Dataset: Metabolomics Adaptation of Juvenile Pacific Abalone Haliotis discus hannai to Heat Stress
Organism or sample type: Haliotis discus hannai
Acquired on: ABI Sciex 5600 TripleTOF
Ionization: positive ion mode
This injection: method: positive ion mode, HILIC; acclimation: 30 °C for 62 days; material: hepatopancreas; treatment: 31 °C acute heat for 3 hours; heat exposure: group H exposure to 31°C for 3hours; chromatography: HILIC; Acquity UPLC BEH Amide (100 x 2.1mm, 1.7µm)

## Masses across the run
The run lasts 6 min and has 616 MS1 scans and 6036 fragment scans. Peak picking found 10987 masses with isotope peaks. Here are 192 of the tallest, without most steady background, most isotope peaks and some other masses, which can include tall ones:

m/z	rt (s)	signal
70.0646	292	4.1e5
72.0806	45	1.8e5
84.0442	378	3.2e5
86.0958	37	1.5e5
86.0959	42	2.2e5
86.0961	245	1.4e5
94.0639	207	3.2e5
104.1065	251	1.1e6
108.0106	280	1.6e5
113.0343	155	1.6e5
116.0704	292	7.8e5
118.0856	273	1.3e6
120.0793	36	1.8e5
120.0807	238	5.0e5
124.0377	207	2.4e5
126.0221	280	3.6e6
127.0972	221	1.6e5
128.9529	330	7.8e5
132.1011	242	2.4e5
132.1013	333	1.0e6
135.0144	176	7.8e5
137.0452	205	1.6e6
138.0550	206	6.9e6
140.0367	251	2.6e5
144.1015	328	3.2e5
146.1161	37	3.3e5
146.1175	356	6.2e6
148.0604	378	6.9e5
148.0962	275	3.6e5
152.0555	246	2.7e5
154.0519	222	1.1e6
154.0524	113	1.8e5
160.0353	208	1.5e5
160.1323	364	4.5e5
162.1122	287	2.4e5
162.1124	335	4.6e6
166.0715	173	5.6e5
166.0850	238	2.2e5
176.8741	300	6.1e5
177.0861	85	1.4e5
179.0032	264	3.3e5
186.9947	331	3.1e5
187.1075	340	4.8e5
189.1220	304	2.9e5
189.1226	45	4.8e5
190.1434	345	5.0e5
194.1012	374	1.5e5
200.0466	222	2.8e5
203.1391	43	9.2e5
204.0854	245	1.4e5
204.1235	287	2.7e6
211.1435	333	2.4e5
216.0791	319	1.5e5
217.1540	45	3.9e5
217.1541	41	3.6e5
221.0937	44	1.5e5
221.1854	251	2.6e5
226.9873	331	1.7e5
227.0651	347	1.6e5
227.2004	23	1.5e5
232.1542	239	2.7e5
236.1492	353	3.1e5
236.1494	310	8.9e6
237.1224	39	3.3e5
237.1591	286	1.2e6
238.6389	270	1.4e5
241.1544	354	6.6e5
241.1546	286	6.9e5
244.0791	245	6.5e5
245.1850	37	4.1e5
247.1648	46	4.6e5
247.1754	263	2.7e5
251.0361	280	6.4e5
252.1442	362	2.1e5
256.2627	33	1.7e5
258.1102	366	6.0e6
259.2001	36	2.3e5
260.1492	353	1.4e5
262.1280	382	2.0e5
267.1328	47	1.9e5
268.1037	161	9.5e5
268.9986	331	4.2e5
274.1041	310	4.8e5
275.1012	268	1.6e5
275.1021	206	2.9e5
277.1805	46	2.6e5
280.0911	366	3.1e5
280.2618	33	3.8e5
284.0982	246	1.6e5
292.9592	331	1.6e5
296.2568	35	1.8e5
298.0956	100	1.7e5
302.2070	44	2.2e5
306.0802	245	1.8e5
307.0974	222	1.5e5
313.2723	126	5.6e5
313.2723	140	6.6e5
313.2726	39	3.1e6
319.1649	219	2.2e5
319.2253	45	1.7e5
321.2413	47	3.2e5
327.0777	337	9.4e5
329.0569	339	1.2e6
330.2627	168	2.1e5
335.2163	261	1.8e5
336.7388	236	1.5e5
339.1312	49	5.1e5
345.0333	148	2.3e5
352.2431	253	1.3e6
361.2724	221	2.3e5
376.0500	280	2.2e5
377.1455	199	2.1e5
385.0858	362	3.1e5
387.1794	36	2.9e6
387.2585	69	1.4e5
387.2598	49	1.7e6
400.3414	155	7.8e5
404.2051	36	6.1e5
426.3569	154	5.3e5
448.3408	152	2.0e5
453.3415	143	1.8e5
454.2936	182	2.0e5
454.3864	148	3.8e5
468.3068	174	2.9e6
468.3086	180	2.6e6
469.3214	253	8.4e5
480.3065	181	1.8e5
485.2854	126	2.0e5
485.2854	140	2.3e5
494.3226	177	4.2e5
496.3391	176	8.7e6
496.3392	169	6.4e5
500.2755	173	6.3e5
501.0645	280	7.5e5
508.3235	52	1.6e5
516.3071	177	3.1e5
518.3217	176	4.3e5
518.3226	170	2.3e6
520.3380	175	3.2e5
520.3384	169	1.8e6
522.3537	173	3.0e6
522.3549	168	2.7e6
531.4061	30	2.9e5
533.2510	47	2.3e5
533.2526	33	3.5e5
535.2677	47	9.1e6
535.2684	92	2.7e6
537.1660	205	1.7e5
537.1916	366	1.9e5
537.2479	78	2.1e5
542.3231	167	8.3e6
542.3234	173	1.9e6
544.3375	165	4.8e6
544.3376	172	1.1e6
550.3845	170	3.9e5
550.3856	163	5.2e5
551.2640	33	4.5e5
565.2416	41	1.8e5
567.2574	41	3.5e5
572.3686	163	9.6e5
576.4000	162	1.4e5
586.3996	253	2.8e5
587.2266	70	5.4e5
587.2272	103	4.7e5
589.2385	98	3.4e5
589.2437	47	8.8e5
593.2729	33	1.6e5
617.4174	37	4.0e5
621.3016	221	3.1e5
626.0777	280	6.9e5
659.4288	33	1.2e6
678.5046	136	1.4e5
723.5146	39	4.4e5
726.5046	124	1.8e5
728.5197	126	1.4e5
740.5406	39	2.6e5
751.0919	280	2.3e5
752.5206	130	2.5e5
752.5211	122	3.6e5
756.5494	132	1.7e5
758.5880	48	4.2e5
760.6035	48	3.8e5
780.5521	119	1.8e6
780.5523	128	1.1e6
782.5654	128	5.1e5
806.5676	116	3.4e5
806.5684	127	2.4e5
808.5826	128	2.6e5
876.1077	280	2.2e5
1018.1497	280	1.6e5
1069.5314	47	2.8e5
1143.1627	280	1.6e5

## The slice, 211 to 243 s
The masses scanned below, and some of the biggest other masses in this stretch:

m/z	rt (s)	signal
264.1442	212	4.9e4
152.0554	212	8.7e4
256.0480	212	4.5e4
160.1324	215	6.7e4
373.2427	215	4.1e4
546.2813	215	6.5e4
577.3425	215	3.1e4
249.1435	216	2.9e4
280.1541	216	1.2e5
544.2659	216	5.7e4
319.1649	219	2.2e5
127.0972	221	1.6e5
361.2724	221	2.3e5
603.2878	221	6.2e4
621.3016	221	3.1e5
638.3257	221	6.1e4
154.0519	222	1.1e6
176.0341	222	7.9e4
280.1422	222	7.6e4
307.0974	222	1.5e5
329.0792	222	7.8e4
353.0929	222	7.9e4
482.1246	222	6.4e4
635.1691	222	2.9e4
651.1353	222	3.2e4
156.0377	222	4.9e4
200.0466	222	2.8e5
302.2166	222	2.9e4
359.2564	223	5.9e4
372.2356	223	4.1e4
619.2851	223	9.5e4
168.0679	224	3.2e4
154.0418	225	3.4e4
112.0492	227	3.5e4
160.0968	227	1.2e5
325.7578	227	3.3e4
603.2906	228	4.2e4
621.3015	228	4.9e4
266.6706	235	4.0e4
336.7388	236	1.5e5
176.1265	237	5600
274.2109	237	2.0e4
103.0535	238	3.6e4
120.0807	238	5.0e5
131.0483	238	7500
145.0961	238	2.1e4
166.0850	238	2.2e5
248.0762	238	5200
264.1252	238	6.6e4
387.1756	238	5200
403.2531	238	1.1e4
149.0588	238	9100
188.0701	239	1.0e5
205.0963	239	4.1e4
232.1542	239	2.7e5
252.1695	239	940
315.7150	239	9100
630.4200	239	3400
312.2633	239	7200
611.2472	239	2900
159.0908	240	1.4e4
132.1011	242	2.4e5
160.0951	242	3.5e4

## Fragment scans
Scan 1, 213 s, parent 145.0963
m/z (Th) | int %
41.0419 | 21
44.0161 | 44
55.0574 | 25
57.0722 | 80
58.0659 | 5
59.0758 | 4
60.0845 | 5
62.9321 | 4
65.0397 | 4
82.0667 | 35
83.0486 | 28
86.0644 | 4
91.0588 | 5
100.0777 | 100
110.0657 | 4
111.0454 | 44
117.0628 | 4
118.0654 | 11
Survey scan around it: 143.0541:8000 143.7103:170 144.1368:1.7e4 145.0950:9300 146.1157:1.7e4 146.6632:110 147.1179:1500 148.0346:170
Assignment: Tentatively Adipamide, NC(=O)CCCCC(N)=O or a related isomer (C6H12N2O2, [M+H]+). Much of the strong signal is not assigned to this ion.

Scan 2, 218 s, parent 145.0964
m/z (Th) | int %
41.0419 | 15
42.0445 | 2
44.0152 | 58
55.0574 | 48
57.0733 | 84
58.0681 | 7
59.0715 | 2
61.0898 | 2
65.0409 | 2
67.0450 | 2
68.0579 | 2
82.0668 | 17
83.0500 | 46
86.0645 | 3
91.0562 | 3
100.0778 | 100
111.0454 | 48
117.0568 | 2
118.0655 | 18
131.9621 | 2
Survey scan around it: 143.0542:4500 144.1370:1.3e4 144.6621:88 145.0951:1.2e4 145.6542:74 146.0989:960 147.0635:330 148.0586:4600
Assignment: Tentatively Adipamide, NC(=O)CCCCC(N)=O or a related isomer (C6H12N2O2, [M+H]+). Much of the strong signal is not assigned to this ion.

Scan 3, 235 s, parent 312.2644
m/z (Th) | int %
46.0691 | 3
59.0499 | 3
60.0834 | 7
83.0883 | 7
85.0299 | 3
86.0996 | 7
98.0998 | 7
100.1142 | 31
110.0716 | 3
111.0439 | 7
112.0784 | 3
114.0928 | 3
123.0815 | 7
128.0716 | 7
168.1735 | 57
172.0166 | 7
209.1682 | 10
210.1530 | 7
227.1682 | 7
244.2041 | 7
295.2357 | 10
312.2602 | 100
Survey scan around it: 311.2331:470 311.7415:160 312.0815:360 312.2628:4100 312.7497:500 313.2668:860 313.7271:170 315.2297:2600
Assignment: Precursor loses C5H8 to 244.2041. By mass alone: 100.1142 C6H14N+, 85.0299 C4H5O2+, 59.0499 C3H7O+.

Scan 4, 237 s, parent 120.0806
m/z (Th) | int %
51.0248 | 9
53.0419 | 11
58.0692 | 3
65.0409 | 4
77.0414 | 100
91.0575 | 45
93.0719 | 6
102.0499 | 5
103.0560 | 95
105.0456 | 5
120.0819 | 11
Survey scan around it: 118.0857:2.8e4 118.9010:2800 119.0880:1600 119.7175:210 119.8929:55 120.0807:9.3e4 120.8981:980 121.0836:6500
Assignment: Precursor loses NH3 to 103.0560. Tentative composition C8H10N+. May be an in-source fragment. Much of the strong signal is not assigned to this ion.

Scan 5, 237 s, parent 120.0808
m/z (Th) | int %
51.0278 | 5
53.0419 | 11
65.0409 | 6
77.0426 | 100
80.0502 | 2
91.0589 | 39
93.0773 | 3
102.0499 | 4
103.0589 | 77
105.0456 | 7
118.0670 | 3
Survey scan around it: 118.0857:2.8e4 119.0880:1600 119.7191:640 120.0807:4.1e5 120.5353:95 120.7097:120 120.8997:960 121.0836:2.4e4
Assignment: Tentative composition C8H10N+. May be an in-source fragment. Much of the strong signal is not assigned to this ion.

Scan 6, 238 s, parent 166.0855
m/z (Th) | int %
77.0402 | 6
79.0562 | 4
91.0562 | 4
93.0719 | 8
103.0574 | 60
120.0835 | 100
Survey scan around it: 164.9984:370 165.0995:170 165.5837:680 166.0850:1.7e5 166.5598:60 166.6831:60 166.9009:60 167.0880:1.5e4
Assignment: Tentative composition C9H12NO2+. A better scan would help confirm this.

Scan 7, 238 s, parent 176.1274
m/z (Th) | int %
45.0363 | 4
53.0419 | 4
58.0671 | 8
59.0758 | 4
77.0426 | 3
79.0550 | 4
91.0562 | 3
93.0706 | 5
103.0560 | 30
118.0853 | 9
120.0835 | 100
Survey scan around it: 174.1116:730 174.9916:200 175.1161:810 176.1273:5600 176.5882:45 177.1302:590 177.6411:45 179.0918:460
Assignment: Composition C8H18NO3+; not identified further. This ion alone may not settle the call. Much of the strong signal is not assigned to this ion.

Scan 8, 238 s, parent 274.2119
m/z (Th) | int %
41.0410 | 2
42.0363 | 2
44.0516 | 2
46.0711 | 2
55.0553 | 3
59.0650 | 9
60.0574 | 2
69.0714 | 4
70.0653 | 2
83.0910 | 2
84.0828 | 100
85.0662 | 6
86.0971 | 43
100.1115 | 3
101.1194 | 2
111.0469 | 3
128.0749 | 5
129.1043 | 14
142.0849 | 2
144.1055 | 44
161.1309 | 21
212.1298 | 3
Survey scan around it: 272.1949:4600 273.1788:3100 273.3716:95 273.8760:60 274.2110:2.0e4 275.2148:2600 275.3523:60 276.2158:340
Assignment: C13H28N3O3+; most likely C13H27N3O3 as [M+H]+. No structure assigned. Likely class: Carboxylic acids and derivatives.

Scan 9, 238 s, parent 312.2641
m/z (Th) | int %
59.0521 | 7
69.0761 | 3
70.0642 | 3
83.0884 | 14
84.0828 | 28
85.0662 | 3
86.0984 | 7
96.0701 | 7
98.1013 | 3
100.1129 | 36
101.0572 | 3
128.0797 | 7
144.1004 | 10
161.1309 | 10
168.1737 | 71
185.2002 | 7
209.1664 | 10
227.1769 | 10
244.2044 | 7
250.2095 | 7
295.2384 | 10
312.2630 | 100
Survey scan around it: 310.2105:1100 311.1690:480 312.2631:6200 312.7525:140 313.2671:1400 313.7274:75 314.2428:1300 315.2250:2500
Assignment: By mass alone: 100.1129 C6H14N+, 86.0984 C5H12N+, 84.0828 C5H10N+.

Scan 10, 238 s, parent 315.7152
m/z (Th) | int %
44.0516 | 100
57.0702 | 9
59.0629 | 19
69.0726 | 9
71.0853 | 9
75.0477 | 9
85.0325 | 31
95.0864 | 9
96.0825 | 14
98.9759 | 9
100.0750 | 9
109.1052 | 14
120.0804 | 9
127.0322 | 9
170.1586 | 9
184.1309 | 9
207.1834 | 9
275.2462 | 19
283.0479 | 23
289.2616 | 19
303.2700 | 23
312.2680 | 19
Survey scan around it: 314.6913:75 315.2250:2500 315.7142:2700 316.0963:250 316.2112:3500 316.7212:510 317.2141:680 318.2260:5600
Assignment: By mass alone: 96.0825 C6H10N+, 95.0864 C7H11+, 71.0853 C5H11+, 57.0702 C4H9+. The spectrum may be mixed.

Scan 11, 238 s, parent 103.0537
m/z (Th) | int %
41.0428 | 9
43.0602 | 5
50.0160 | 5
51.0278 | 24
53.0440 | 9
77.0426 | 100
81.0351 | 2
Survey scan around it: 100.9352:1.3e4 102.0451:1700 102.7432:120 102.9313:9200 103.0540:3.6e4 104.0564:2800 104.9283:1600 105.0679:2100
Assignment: Composition C8H7+; not identified further. May be an in-source fragment. Much of the strong signal is not assigned to this ion.

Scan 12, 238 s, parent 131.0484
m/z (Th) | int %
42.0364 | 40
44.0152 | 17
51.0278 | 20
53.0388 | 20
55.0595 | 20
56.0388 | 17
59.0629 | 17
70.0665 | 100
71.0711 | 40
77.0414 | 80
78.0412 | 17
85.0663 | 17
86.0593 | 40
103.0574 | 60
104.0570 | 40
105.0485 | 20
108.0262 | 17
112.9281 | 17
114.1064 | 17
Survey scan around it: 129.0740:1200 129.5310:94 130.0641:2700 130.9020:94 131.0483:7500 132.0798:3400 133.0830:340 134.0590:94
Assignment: No annotation.

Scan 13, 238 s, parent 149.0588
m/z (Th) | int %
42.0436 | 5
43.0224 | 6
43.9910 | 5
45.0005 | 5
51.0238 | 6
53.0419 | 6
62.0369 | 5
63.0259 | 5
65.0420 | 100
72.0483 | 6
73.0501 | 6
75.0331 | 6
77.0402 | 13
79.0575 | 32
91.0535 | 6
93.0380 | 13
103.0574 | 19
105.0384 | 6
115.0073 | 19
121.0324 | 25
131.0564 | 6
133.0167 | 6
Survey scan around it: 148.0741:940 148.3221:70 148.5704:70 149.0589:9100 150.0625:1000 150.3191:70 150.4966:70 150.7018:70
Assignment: Assigned product ions: 77.0402 C6H5+, 51.0238 C4H3+. Tentative composition C9H9O2+. Much of the strong signal is not assigned to this ion.

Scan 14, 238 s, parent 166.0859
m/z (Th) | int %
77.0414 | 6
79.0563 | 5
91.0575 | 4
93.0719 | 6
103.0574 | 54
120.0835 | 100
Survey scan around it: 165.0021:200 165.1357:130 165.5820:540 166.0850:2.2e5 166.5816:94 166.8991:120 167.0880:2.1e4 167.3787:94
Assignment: Tentative composition C9H12NO2+. A better scan would help confirm this.

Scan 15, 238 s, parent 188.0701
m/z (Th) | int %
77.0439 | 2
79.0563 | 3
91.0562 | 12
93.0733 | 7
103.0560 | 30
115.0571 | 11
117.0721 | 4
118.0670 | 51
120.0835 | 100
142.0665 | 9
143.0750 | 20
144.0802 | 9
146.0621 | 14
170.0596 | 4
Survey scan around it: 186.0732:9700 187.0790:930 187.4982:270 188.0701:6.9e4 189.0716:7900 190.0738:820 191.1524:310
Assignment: Precursor loses C2H2O to 146.0621. Assigned ions: 146.0621 C9H8NO+, 142.0665 C10H8N+, 118.0670 C8H8N+, 103.0560 C8H7+, 91.0562 C7H7+. Composition C11H10NO2+; not identified further.

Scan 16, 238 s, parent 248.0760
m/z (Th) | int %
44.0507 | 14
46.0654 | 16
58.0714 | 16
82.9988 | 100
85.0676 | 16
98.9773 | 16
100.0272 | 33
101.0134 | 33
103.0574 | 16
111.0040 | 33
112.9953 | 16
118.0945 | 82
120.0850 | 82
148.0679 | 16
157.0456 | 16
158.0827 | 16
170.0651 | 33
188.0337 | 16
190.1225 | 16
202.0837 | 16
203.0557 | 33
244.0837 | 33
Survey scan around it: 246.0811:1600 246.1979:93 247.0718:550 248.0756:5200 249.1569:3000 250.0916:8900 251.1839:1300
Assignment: Precursor loses CH3NO to 203.0557. By mass alone: 46.0654 C2H8N+, 44.0507 C2H6N+.

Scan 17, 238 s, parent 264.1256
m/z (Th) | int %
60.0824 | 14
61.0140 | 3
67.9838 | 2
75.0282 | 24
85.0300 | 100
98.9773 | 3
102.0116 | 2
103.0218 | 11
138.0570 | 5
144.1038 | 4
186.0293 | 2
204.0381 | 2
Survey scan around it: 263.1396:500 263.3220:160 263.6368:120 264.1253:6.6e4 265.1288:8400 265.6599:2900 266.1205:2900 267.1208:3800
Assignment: Composition C11H22NO4S+; not identified further. Likely class: Fatty Acyls.

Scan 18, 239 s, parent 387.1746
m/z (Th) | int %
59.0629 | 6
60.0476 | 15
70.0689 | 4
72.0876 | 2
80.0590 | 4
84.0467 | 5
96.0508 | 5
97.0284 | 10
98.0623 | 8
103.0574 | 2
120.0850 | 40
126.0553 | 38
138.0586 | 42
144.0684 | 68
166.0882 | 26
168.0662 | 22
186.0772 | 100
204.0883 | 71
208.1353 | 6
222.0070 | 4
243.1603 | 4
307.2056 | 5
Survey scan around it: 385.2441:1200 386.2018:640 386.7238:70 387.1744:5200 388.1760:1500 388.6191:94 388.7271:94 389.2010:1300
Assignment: Fragments: 204.0883 C8H14NO5+, 186.0772 C8H12NO4+, 166.0882 C9H12NO2+, 126.0553 C6H8NO2+. Tentative composition C17H27N2O8+.
Ranked candidates for C17H23NO8 [M+NH4]+:
- CC(=O)NC1C(OC(Cc2ccccc2)C(=O)O)OC(CO)C(O)C1O (in silico) (11%)
- COc1cc(C(C)=O)ccc1OC1OC(CO)C(O)C(O)C1NC(C)=O (8%)
- not listed (81%)

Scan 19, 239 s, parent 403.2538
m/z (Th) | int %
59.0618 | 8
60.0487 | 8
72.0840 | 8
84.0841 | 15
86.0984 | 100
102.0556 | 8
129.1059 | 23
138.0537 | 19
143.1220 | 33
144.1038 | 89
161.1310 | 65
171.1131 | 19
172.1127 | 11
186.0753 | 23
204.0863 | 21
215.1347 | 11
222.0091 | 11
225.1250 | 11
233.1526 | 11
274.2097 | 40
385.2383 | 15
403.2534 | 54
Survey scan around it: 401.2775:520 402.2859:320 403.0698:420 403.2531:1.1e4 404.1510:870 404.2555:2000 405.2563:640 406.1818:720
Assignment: By mass alone: 102.0556 C4H8NO2+, 86.0984 C5H12N+, 59.0618 C2H7N2+.

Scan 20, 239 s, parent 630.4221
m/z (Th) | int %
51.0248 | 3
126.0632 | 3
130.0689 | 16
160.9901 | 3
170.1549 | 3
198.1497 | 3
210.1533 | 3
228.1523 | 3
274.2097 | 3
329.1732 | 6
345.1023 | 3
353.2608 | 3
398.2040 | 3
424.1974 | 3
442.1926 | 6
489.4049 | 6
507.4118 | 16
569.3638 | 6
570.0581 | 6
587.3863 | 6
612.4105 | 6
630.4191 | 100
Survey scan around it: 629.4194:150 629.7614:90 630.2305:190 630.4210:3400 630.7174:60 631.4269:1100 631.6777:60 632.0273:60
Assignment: Precursor loses C2H8NO4P to 489.4049. By mass alone: 51.0248 C4H3+.

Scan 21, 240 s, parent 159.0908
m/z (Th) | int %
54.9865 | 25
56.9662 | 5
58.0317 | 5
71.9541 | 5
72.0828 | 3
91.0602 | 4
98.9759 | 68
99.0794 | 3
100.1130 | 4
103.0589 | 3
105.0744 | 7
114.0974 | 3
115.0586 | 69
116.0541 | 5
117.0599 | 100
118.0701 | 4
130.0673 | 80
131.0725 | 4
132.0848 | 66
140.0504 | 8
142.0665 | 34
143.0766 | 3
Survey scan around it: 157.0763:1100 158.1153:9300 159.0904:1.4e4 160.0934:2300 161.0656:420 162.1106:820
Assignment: Precursor loses NH3 to 142.0665. Tentative composition C10H11N2+. The call may need more than this one scan. Much of the strong signal is not assigned to this ion.

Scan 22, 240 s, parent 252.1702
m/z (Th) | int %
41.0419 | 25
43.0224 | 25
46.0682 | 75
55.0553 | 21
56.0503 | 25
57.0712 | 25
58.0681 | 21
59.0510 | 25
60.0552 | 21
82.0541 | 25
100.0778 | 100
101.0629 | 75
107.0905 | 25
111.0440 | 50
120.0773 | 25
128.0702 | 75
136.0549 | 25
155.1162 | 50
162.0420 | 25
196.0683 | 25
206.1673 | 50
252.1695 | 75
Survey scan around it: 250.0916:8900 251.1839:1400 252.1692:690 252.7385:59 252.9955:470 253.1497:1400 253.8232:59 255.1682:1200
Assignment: Precursor loses CH2O2 to 206.1673. By mass alone: 100.0778 C5H10NO+, 59.0510 C3H7O+, 57.0712 C4H9+, 56.0503 C3H6N+, 55.0553 C4H7+.

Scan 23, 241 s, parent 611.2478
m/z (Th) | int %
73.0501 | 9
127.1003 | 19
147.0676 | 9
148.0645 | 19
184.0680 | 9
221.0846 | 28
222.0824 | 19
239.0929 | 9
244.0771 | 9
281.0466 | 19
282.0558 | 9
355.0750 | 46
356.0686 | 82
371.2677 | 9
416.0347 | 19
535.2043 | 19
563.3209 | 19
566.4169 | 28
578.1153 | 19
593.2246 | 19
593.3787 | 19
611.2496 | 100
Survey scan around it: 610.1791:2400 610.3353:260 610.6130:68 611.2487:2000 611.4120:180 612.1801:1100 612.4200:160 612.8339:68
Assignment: Tentative composition C33H39O11+. The call may need more than this one scan. Much of the strong signal is not assigned to this ion.

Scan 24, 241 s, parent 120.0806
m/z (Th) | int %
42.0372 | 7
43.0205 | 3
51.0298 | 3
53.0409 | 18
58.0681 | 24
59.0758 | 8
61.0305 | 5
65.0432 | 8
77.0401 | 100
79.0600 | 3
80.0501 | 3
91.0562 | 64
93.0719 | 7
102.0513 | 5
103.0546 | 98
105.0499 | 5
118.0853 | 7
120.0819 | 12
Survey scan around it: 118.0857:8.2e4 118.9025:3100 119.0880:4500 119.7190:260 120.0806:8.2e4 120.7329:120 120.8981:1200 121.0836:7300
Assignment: Precursor loses NH3 to 103.0546. Tentative composition C8H10N+. May be an in-source fragment.

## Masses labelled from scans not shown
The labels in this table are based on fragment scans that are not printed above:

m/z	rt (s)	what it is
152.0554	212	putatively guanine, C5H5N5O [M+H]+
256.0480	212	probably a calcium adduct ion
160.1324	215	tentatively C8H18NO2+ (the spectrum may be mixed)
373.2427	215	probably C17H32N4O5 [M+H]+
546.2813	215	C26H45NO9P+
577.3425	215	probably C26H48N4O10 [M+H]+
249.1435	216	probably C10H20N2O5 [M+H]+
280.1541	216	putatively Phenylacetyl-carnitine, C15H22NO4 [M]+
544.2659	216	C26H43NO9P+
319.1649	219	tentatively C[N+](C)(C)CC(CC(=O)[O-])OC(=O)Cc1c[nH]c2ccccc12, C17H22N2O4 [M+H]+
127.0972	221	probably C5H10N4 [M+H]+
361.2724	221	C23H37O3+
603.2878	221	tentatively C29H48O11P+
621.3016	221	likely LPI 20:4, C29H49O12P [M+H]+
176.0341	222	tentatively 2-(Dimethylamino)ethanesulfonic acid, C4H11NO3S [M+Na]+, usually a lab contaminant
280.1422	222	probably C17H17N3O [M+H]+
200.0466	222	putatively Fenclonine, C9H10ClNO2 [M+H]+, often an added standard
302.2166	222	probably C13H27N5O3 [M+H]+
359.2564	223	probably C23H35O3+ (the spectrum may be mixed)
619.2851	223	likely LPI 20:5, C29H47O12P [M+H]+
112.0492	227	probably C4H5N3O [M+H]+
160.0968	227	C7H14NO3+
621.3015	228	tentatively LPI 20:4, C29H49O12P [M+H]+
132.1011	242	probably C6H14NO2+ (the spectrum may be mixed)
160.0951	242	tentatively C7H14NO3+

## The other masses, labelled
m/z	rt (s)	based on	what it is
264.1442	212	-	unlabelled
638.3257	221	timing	probably [M+NH4]+ of the molecule that gives 621.3016 (likely LPI 20:4)
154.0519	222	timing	probably [M+H]+ of the molecule that gives 176.0341 (tentatively 2-(Dimethylamino)ethanesulfonic acid), usually a lab contaminant
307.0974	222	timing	probably [2M+H]+ of the molecule that gives 176.0341 (tentatively 2-(Dimethylamino)ethanesulfonic acid), usually a lab contaminant
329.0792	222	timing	probably [2M+Na]+ of the molecule that gives 176.0341 (tentatively 2-(Dimethylamino)ethanesulfonic acid), usually a lab contaminant
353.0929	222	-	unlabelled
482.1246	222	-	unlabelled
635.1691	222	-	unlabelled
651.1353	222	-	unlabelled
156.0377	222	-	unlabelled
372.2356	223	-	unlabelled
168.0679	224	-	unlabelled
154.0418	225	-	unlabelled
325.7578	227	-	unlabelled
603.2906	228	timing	probably [M+H-H2O]+ of the molecule that gives 621.3015 (tentatively LPI 20:4)
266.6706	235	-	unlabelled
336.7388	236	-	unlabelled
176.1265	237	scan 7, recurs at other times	probably C8H18NO3+ (the spectrum may be mixed) (perhaps background, or a peak's tail)
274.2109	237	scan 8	probably C13H27N3O3 [M+H]+
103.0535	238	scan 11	probably C8H7+ (the spectrum may be mixed)
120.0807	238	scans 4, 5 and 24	tentatively C8H10N+ (the spectrum may be mixed)
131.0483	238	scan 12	unlabelled
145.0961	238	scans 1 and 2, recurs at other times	tentatively Adipamide or an isomer, C6H12N2O2 [M+H]+ (the spectrum may be mixed) (perhaps background, or a peak's tail)
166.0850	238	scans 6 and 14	tentatively C9H12NO2+
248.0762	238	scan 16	unlabelled
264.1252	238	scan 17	C11H22NO4S+
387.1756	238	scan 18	tentatively C17H27N2O8+
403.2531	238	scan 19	unlabelled
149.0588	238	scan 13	tentatively C9H9O2+ (the spectrum may be mixed)
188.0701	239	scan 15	C11H10NO2+
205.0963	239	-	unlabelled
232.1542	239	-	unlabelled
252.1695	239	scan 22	unlabelled
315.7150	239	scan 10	unlabelled
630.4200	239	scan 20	unlabelled
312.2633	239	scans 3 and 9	unlabelled
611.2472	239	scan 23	tentatively C33H39O11+ (the spectrum may be mixed)
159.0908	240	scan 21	tentatively C10H11N2+ (the spectrum may be mixed)

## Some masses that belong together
- At 221 s, 2 masses probably come from one molecule, likely LPI 20:4 (C29H49O12P): 621.3016 [M+H]+ and 638.3257 [M+NH4]+.
- At 222 s, 4 masses probably come from one molecule, tentatively 2-(Dimethylamino)ethanesulfonic acid (C4H11NO3S), usually a lab contaminant: 176.0341 [M+Na]+, 154.0519 [M+H]+, 307.0974 [2M+H]+ and 329.0792 [2M+Na]+.
- At 228 s, 2 masses probably come from one molecule, tentatively LPI 20:4 (C29H49O12P): 621.3015 [M+H]+ and 603.2906 [M+H-H2O]+.